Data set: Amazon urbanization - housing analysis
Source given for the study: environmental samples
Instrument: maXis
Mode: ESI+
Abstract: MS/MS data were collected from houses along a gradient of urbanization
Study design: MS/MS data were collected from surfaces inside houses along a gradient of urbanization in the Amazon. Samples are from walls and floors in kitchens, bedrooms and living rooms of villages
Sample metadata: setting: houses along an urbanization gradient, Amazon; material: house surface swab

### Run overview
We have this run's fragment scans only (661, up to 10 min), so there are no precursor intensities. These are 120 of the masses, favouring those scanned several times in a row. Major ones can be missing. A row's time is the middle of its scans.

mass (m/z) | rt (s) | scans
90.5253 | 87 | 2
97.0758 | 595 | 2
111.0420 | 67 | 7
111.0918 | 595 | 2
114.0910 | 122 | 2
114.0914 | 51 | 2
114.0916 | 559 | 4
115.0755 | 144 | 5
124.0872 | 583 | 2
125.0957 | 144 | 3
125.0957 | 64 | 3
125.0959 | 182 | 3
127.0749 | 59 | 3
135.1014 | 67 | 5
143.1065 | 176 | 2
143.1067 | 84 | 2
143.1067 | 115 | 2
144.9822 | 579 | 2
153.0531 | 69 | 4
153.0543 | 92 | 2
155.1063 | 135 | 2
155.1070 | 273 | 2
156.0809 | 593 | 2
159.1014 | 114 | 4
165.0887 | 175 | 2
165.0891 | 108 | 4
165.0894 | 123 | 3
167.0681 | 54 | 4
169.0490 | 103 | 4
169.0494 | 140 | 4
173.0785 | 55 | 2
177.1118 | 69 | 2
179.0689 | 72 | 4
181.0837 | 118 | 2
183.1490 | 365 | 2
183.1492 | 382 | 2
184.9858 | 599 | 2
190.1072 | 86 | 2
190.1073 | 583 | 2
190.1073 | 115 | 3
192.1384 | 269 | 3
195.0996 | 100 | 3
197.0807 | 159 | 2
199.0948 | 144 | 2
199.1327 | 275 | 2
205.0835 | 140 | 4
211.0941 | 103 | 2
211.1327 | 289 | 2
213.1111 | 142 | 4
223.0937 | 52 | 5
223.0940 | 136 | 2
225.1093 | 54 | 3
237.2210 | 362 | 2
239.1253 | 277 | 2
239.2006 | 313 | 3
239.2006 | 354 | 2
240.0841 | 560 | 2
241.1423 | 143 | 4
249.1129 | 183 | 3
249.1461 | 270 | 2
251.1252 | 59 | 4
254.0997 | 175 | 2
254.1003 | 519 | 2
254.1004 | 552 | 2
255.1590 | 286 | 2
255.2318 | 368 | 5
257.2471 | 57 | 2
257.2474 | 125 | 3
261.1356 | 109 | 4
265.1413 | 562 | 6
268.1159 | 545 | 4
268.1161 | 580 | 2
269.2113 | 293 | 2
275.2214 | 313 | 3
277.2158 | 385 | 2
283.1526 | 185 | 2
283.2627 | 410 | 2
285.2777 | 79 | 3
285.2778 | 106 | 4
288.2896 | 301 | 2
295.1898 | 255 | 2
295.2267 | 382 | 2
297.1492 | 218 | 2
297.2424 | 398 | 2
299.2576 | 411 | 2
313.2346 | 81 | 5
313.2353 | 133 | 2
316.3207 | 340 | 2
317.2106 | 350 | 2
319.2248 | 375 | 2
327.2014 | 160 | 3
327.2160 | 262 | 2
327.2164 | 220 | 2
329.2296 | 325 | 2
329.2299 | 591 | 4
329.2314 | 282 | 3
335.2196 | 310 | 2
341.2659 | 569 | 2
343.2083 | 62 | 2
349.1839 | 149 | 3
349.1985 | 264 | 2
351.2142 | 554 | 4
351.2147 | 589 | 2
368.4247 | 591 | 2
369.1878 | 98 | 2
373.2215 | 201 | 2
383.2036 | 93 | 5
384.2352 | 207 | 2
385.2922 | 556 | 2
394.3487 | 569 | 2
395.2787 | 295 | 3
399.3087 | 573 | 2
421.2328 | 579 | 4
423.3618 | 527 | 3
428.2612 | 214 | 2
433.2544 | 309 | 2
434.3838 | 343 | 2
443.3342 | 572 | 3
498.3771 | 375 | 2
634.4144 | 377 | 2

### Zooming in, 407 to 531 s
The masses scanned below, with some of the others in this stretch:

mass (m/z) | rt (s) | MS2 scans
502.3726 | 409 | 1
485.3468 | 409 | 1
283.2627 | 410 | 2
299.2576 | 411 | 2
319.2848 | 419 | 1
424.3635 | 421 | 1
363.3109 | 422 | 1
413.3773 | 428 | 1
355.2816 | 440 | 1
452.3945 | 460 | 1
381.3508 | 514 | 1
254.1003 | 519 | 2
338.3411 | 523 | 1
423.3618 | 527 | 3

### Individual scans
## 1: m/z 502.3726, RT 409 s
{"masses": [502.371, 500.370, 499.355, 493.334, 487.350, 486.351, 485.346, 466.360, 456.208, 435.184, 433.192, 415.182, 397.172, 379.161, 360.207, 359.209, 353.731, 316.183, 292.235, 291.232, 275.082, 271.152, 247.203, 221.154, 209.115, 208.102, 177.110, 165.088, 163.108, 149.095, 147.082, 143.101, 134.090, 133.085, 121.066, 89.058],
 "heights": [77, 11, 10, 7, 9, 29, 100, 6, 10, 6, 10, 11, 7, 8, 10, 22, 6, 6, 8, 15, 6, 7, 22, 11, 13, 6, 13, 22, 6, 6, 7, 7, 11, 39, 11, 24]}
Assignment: Tentative composition C27H52NO7+. Estimated probability 0.57.
Structure candidates for C27H48O7 [M+NH4]+, most likely first:
- CCCCCCCCCc1ccc(OCCOCCOCCOCCOCCOCCO)cc1 38%
- CCCCCCCCCc1ccccc1OCCOCCOCCOCCOCCOCCO 11%
- not listed 51%
Assigned peaks:
- 502.371 precursor
- 485.346 C27H49O7+ (loss of NH3)
- 359.209 C18H31O7+
- 271.152 C14H23O5+
- 221.154 C14H21O2+
- 149.095 C10H13O+
- 121.066 C8H9O+

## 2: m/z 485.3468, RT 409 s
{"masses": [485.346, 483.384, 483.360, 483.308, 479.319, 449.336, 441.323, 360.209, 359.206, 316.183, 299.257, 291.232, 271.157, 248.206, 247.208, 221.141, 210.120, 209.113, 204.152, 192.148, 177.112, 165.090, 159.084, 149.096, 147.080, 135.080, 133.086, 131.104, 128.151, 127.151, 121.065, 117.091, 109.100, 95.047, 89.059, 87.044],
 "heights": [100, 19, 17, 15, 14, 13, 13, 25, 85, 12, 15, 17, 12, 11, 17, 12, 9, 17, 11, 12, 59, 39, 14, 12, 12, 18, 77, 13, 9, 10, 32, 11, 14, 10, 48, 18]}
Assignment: Tentative composition C27H49O7+. Estimated probability 0.57.
Structure candidates for C27H48O7 [M+H]+, most likely first:
- CCCCCCCCCc1ccc(OCCOCCOCCOCCOCCOCCO)cc1 45%
- not listed 55%
Assigned peaks:
- 485.346 precursor
- 441.323 C25H45O6+ (loss of C2H4O)
- 359.206 C18H31O7+
- 299.257 C18H35O3+
- 291.232 C19H31O2+
- 204.152 C14H20O+•
- 165.090 C10H13O2+
- 149.096 C10H13O+
- 147.080 C10H11O+
- 135.080 C9H11O+
- 121.065 C8H9O+
- 117.091 C6H13O2+
- 109.100 C8H13+
- 87.044 C4H7O2+

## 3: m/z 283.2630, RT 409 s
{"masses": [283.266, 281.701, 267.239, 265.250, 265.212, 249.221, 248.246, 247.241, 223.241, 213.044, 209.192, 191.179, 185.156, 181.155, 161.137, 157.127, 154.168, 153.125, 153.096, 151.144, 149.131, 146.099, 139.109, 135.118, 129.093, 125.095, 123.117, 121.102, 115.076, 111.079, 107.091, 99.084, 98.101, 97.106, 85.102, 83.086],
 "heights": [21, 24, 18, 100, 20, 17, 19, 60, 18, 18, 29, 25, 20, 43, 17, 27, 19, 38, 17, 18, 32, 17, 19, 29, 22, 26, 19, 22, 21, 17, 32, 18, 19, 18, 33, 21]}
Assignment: The ion is C18H35O2+. Much of the strong signal is not assigned to this ion.

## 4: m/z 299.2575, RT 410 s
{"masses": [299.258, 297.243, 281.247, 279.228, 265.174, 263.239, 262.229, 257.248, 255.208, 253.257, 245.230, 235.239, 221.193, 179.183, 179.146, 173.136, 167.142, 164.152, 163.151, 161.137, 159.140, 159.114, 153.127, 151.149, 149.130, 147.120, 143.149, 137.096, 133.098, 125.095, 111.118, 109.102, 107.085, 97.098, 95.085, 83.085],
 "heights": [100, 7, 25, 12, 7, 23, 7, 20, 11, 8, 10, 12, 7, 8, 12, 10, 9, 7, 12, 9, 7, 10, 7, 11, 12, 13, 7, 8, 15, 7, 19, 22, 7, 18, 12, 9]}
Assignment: The ion is C18H35O3+.

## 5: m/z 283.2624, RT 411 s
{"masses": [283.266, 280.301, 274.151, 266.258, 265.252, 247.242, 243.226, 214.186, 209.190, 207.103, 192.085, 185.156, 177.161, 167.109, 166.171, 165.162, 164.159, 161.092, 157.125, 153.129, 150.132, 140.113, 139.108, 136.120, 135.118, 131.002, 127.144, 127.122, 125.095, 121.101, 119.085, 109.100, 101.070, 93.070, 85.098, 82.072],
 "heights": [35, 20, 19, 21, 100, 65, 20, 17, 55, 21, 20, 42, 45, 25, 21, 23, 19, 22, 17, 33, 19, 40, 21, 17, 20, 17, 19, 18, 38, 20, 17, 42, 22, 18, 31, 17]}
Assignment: The ion is C18H35O2+. Much of the strong signal is not assigned to this ion.

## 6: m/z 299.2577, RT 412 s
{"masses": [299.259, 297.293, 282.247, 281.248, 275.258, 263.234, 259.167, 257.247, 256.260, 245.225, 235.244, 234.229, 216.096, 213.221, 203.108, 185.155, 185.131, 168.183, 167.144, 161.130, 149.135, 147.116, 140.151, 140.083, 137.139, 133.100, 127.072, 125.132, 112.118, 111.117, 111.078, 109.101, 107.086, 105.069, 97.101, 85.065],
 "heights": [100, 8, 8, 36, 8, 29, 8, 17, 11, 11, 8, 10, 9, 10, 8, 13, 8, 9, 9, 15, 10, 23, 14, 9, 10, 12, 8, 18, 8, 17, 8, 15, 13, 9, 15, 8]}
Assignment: The ion is C18H35O3+.

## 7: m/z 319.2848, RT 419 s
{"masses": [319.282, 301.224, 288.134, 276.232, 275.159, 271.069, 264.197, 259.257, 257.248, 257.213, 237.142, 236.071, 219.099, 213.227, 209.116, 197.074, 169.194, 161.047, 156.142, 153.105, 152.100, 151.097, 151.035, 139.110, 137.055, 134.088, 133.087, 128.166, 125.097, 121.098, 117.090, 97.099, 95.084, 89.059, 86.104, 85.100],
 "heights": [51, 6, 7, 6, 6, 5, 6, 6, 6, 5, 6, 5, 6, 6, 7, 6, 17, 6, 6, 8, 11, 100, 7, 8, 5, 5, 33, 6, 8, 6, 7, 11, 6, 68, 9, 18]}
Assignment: [M+H]+ of C18H38O4; a weak lead is Triethylene Glycol Monododecyl Ether, CCCCCCCCCCCCOCCOCCOCCO or something close to it. Estimated probability 0.65.
Assigned peaks:
- 319.282 precursor
- 257.248 C16H33O2+ (loss of C2H6O2)
- 257.213 C15H29O3+
- 151.097 C6H15O4+
- 125.097 C8H13O+
- 117.090 C6H13O2+
- 85.100 C6H13+

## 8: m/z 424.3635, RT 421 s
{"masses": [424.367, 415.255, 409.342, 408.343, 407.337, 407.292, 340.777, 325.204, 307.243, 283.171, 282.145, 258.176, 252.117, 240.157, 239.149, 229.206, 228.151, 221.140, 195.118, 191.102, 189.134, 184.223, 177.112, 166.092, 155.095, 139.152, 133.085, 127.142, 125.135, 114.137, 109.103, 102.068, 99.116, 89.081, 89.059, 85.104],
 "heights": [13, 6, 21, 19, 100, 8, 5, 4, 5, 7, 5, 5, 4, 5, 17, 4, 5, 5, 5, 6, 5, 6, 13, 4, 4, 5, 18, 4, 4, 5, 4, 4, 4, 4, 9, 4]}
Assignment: Likely Laureth-5, CCCCCCCCCCCCOCCOCCOCCOCCOCCO or a close isomer (C22H46O6, [M+NH4]+). Estimated probability 0.83.
Assigned peaks:
- 424.367 precursor
- 407.337 C22H47O6+ (loss of NH3)
- 239.149 C10H23O6+
- 99.116 C7H15+

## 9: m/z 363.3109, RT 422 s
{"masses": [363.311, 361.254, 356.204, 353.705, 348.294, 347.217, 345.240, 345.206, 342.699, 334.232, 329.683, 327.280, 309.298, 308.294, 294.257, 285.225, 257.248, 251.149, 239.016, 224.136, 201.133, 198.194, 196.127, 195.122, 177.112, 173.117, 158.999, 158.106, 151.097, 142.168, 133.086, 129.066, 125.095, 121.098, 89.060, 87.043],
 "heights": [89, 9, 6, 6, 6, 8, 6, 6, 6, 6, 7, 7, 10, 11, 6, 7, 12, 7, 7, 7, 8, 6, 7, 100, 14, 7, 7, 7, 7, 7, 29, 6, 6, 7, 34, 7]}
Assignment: [M+H]+ of C20H42O5; a weak lead is 3,6,9,12-Tetraoxatetracosan-1-ol, CCCCCCCCCCCCOCCOCCOCCOCCO or something close to it. Estimated probability 0.57. Class: Organooxygen compounds.
Structure candidates for C20H42O5 [M+H]+, most likely first:
- 3,6,9,12-Tetraoxatetracosan-1-ol, CCCCCCCCCCCCOCCOCCOCCOCCO 43%
- not listed 57%
Assigned peaks:
- 363.311 precursor
- 257.248 C16H33O2+
- 195.122 C8H19O5+
- 173.117 C9H17O3+
- 151.097 C6H15O4+
- 87.043 C4H7O2+

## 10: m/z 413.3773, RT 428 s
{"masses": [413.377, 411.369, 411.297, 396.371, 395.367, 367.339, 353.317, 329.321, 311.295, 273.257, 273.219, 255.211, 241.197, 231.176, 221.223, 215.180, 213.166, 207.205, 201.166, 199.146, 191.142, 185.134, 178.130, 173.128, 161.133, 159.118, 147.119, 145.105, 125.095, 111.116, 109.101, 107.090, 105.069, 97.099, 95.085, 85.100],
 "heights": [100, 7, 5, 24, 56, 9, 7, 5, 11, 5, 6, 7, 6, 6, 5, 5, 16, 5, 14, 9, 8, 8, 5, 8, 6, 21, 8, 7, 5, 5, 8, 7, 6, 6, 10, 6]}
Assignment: The ion is C29H49O+.

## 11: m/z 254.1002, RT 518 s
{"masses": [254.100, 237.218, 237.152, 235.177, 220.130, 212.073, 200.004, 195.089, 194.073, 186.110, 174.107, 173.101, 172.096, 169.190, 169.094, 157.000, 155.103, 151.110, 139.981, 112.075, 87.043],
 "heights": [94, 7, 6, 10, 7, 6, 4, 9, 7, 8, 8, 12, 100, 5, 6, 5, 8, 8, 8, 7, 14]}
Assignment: Tentatively 2-[acetyl(2-acetyloxyethyl)amino]ethyl acetate, CC(=O)OCCN(CCOC(C)=O)C(C)=O (C10H17NO5, [M+Na]+). Estimated probability 0.52. Class: Carboxylic acids and derivatives. This scan alone may not settle the call.
Structure candidates for C10H17NO5 [M+Na]+, most likely first:
- 2-[acetyl(2-acetyloxyethyl)amino]ethyl acetate, CC(=O)OCCN(CCOC(C)=O)C(C)=O 52%
- not listed 48%
Assigned peaks:
- 254.100 precursor
- 172.096 C8H14NO3+ (loss of C2H3NaO2)
- 151.110 C8H16NaO+
- 112.075 C6H10NO+
- 87.043 C4H7O2+

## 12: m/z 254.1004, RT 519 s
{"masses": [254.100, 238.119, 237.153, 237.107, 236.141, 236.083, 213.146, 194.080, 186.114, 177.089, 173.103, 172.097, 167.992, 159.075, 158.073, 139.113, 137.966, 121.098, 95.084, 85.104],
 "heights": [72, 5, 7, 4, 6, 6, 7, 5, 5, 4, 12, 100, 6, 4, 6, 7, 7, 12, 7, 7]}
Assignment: Ion C10H17NNaO5+, likely [M+Na]+ of C10H17NO5; structure open. Estimated probability 0.85.
Structure candidates for C10H17NO5 [M+Na]+, most likely first:
- 2-[acetyl(2-acetyloxyethyl)amino]ethyl acetate, CC(=O)OCCN(CCOC(C)=O)C(C)=O 42%
- (2-acetamido-3-acetyloxybutyl) acetate, CC(=O)NC(COC(C)=O)C(C)OC(C)=O 4%
- CC(=O)OCC(COC(C)=O)N(C)C(C)=O (in silico) 3%
- not listed 51%
Assigned peaks:
- 254.100 precursor
- 194.080 C8H13NNaO3+ (loss of C2H4O2)
- 177.089 C9H14NaO2+ (loss of CH3NO3)
- 172.097 C8H14NO3+ (loss of C2H3NaO2)
- 139.113 C9H15O+

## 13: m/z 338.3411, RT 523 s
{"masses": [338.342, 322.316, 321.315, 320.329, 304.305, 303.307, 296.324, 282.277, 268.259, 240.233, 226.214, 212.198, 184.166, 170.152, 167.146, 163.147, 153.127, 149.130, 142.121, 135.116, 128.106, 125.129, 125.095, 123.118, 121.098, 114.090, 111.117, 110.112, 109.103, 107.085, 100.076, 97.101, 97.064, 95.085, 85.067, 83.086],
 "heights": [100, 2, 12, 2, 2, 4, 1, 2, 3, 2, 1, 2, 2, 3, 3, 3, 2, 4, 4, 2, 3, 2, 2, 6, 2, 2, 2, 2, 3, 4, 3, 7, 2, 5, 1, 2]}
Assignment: A weak lead: FA 22:1 amide, C22H43NO, [M+H]+. Estimated probability 0.59.
Assigned peaks:
- 338.342 precursor
- 321.315 C22H41O+ (loss of NH3)
- 320.329 C22H42N+ (loss of H2O)
- 240.233 C15H30NO+ (loss of C7H14)
- 163.147 C12H19+
- 153.127 C10H17O+
- 135.116 C10H15+
- 128.106 C7H14NO+
- 125.095 C8H13O+
- 123.118 C9H15+
- 114.090 C6H12NO+
- 111.117 C8H15+
- 107.085 C8H11+
- 100.076 C5H10NO+
- 97.101 C7H13+
- 97.064 C6H9O+
- 95.085 C7H11+
- 83.086 C6H11+

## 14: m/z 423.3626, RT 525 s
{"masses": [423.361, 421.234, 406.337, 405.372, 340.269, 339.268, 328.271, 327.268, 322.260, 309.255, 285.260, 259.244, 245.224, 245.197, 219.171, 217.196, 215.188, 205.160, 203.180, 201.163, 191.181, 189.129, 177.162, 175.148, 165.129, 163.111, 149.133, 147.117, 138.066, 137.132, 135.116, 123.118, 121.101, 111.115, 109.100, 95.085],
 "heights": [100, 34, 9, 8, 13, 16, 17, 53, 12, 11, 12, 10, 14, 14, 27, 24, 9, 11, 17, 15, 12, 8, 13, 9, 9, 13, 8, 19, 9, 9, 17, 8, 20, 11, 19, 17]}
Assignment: Tentative composition C30H47O+. Estimated probability 0.74.
Assigned peaks:
- 423.361 precursor
- 339.268 C24H35O+ (loss of C6H12)
- 327.268 C23H35O+ (loss of C7H12)
- 309.255 C23H33+
- 245.224 C18H29+
- 217.196 C16H25+
- 205.160 C14H21O+
- 203.180 C15H23+
- 201.163 C15H21+
- 191.181 C14H23+
- 189.129 C13H17O+
- 177.162 C13H21+
- 175.148 C13H19+
- 163.111 C11H15O+
- 149.133 C11H17+
- 147.117 C11H15+
- 137.132 C10H17+
- 135.116 C10H15+
- 121.101 C9H13+
- 109.100 C8H13+
- 95.085 C7H11+

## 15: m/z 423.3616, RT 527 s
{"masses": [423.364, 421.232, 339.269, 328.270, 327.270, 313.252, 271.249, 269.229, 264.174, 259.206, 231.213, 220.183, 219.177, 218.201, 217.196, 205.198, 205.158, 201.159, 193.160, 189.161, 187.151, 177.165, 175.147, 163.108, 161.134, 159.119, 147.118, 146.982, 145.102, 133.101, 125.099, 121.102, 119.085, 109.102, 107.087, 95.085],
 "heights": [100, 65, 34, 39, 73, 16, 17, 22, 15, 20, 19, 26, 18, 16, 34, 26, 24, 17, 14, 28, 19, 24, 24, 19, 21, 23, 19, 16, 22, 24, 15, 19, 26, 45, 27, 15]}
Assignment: Tentative composition C30H47O+. Estimated probability 0.59.
Assigned peaks:
- 423.364 precursor
- 339.269 C24H35O+ (loss of C6H12)
- 327.270 C23H35O+ (loss of C7H12)
- 313.252 C22H33O+
- 259.206 C18H27O+
- 220.183 C15H24O+•
- 217.196 C16H25+
- 205.158 C14H21O+
- 177.165 C13H21+
- 175.147 C13H19+
- 161.134 C12H17+
- 145.102 C11H13+
- 133.101 C10H13+
- 121.102 C9H13+
- 119.085 C9H11+
- 109.102 C8H13+
- 107.087 C8H11+
- 95.085 C7H11+

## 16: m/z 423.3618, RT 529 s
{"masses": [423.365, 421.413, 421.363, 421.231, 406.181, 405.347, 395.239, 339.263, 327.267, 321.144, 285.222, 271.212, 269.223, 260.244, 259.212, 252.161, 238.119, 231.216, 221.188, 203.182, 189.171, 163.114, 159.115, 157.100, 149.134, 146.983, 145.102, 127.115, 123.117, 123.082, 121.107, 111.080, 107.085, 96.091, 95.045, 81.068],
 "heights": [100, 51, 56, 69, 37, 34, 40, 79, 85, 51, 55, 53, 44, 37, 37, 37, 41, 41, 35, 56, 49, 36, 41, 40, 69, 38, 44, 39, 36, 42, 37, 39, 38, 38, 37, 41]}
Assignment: Tentative composition C30H47O+. This scan alone may not settle the call. Much of the strong signal is not assigned to this ion.

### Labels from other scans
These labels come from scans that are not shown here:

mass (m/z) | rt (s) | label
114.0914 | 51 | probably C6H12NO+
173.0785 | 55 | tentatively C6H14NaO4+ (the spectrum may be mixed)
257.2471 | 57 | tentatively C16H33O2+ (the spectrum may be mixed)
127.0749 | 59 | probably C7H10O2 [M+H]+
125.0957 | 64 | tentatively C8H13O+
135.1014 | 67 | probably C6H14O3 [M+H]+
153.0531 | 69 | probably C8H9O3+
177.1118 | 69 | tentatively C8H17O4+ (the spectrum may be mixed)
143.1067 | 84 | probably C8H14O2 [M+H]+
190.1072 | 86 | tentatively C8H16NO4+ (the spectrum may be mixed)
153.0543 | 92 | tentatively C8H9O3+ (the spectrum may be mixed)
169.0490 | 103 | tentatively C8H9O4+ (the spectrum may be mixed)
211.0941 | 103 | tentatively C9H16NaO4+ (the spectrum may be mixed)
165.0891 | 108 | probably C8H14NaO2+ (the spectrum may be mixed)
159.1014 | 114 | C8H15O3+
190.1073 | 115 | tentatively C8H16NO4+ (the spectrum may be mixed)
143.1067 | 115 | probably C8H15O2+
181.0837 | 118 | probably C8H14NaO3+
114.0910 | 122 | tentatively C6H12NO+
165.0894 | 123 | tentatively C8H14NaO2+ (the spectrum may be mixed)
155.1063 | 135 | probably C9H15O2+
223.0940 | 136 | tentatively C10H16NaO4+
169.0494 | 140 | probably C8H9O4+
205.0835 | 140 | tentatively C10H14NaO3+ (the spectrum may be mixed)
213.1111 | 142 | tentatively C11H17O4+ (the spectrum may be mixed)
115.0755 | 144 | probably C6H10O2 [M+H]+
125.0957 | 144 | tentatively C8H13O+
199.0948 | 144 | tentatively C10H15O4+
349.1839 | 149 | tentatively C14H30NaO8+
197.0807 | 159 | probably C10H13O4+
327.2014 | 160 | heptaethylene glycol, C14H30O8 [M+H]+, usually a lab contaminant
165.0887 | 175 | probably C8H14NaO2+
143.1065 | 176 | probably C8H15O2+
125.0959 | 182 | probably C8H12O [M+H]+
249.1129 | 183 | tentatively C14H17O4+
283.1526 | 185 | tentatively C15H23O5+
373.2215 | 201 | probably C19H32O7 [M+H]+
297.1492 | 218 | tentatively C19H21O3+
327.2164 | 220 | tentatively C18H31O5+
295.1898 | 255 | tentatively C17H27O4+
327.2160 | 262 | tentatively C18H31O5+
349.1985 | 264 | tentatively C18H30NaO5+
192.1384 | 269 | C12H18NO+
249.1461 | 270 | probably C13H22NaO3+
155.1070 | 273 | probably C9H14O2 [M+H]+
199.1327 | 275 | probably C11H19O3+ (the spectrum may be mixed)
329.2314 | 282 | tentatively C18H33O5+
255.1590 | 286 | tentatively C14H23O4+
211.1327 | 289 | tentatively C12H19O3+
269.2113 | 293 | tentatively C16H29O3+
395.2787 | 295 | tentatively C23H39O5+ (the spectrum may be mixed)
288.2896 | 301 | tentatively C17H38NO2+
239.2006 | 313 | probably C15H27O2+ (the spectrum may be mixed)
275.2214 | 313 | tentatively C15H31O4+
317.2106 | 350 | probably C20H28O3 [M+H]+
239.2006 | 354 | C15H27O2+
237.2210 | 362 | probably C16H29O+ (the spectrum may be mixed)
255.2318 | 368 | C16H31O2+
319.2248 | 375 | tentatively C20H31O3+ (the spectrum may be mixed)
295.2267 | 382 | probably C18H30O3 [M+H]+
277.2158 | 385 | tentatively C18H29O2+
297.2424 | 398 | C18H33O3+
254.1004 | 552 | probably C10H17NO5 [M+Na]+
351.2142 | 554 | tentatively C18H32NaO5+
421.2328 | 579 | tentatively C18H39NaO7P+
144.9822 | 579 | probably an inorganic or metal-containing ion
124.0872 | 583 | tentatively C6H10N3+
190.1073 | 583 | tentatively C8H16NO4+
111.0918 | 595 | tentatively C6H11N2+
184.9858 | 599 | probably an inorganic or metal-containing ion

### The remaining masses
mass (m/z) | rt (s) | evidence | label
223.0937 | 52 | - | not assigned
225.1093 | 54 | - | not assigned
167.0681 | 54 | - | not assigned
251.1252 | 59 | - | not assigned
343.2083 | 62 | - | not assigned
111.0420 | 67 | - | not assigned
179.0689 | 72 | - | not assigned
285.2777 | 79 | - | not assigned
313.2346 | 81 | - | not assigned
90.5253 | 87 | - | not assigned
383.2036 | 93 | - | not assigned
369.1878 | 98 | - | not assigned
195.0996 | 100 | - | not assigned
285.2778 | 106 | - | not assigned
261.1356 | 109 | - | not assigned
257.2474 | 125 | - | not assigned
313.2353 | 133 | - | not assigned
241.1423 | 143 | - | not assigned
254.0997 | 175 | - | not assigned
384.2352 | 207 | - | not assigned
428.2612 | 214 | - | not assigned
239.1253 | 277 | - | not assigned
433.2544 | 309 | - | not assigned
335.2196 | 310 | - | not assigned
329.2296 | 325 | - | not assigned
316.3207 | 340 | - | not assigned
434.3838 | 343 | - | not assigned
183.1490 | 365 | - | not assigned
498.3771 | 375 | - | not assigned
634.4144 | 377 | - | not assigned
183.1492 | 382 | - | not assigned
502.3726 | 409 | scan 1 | tentatively C27H52NO7+
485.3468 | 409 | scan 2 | tentatively C27H49O7+
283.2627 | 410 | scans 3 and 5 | probably C18H35O2+ (the spectrum may be mixed)
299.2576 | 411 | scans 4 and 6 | probably C18H35O3+
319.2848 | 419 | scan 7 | tentatively Triethylene Glycol Monododecyl Ether or an isomer, C18H38O4 [M+H]+, usually a lab contaminant
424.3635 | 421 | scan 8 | likely Laureth-5 or an isomer, C22H46O6 [M+NH4]+, usually a lab contaminant
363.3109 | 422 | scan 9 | tentatively 3,6,9,12-Tetraoxatetracosan-1-ol or an isomer, C20H42O5 [M+H]+, usually a lab contaminant
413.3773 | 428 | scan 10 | probably C29H49O+
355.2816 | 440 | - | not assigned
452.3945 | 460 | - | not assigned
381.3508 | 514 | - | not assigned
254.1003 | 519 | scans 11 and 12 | tentatively 2-[acetyl(2-acetyloxyethyl)amino]ethyl acetate, C10H17NO5 [M+Na]+, usually a lab contaminant
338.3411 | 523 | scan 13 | tentatively FA 22:1 amide, C22H43NO [M+H]+, usually a lab contaminant
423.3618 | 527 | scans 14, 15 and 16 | tentatively C30H47O+
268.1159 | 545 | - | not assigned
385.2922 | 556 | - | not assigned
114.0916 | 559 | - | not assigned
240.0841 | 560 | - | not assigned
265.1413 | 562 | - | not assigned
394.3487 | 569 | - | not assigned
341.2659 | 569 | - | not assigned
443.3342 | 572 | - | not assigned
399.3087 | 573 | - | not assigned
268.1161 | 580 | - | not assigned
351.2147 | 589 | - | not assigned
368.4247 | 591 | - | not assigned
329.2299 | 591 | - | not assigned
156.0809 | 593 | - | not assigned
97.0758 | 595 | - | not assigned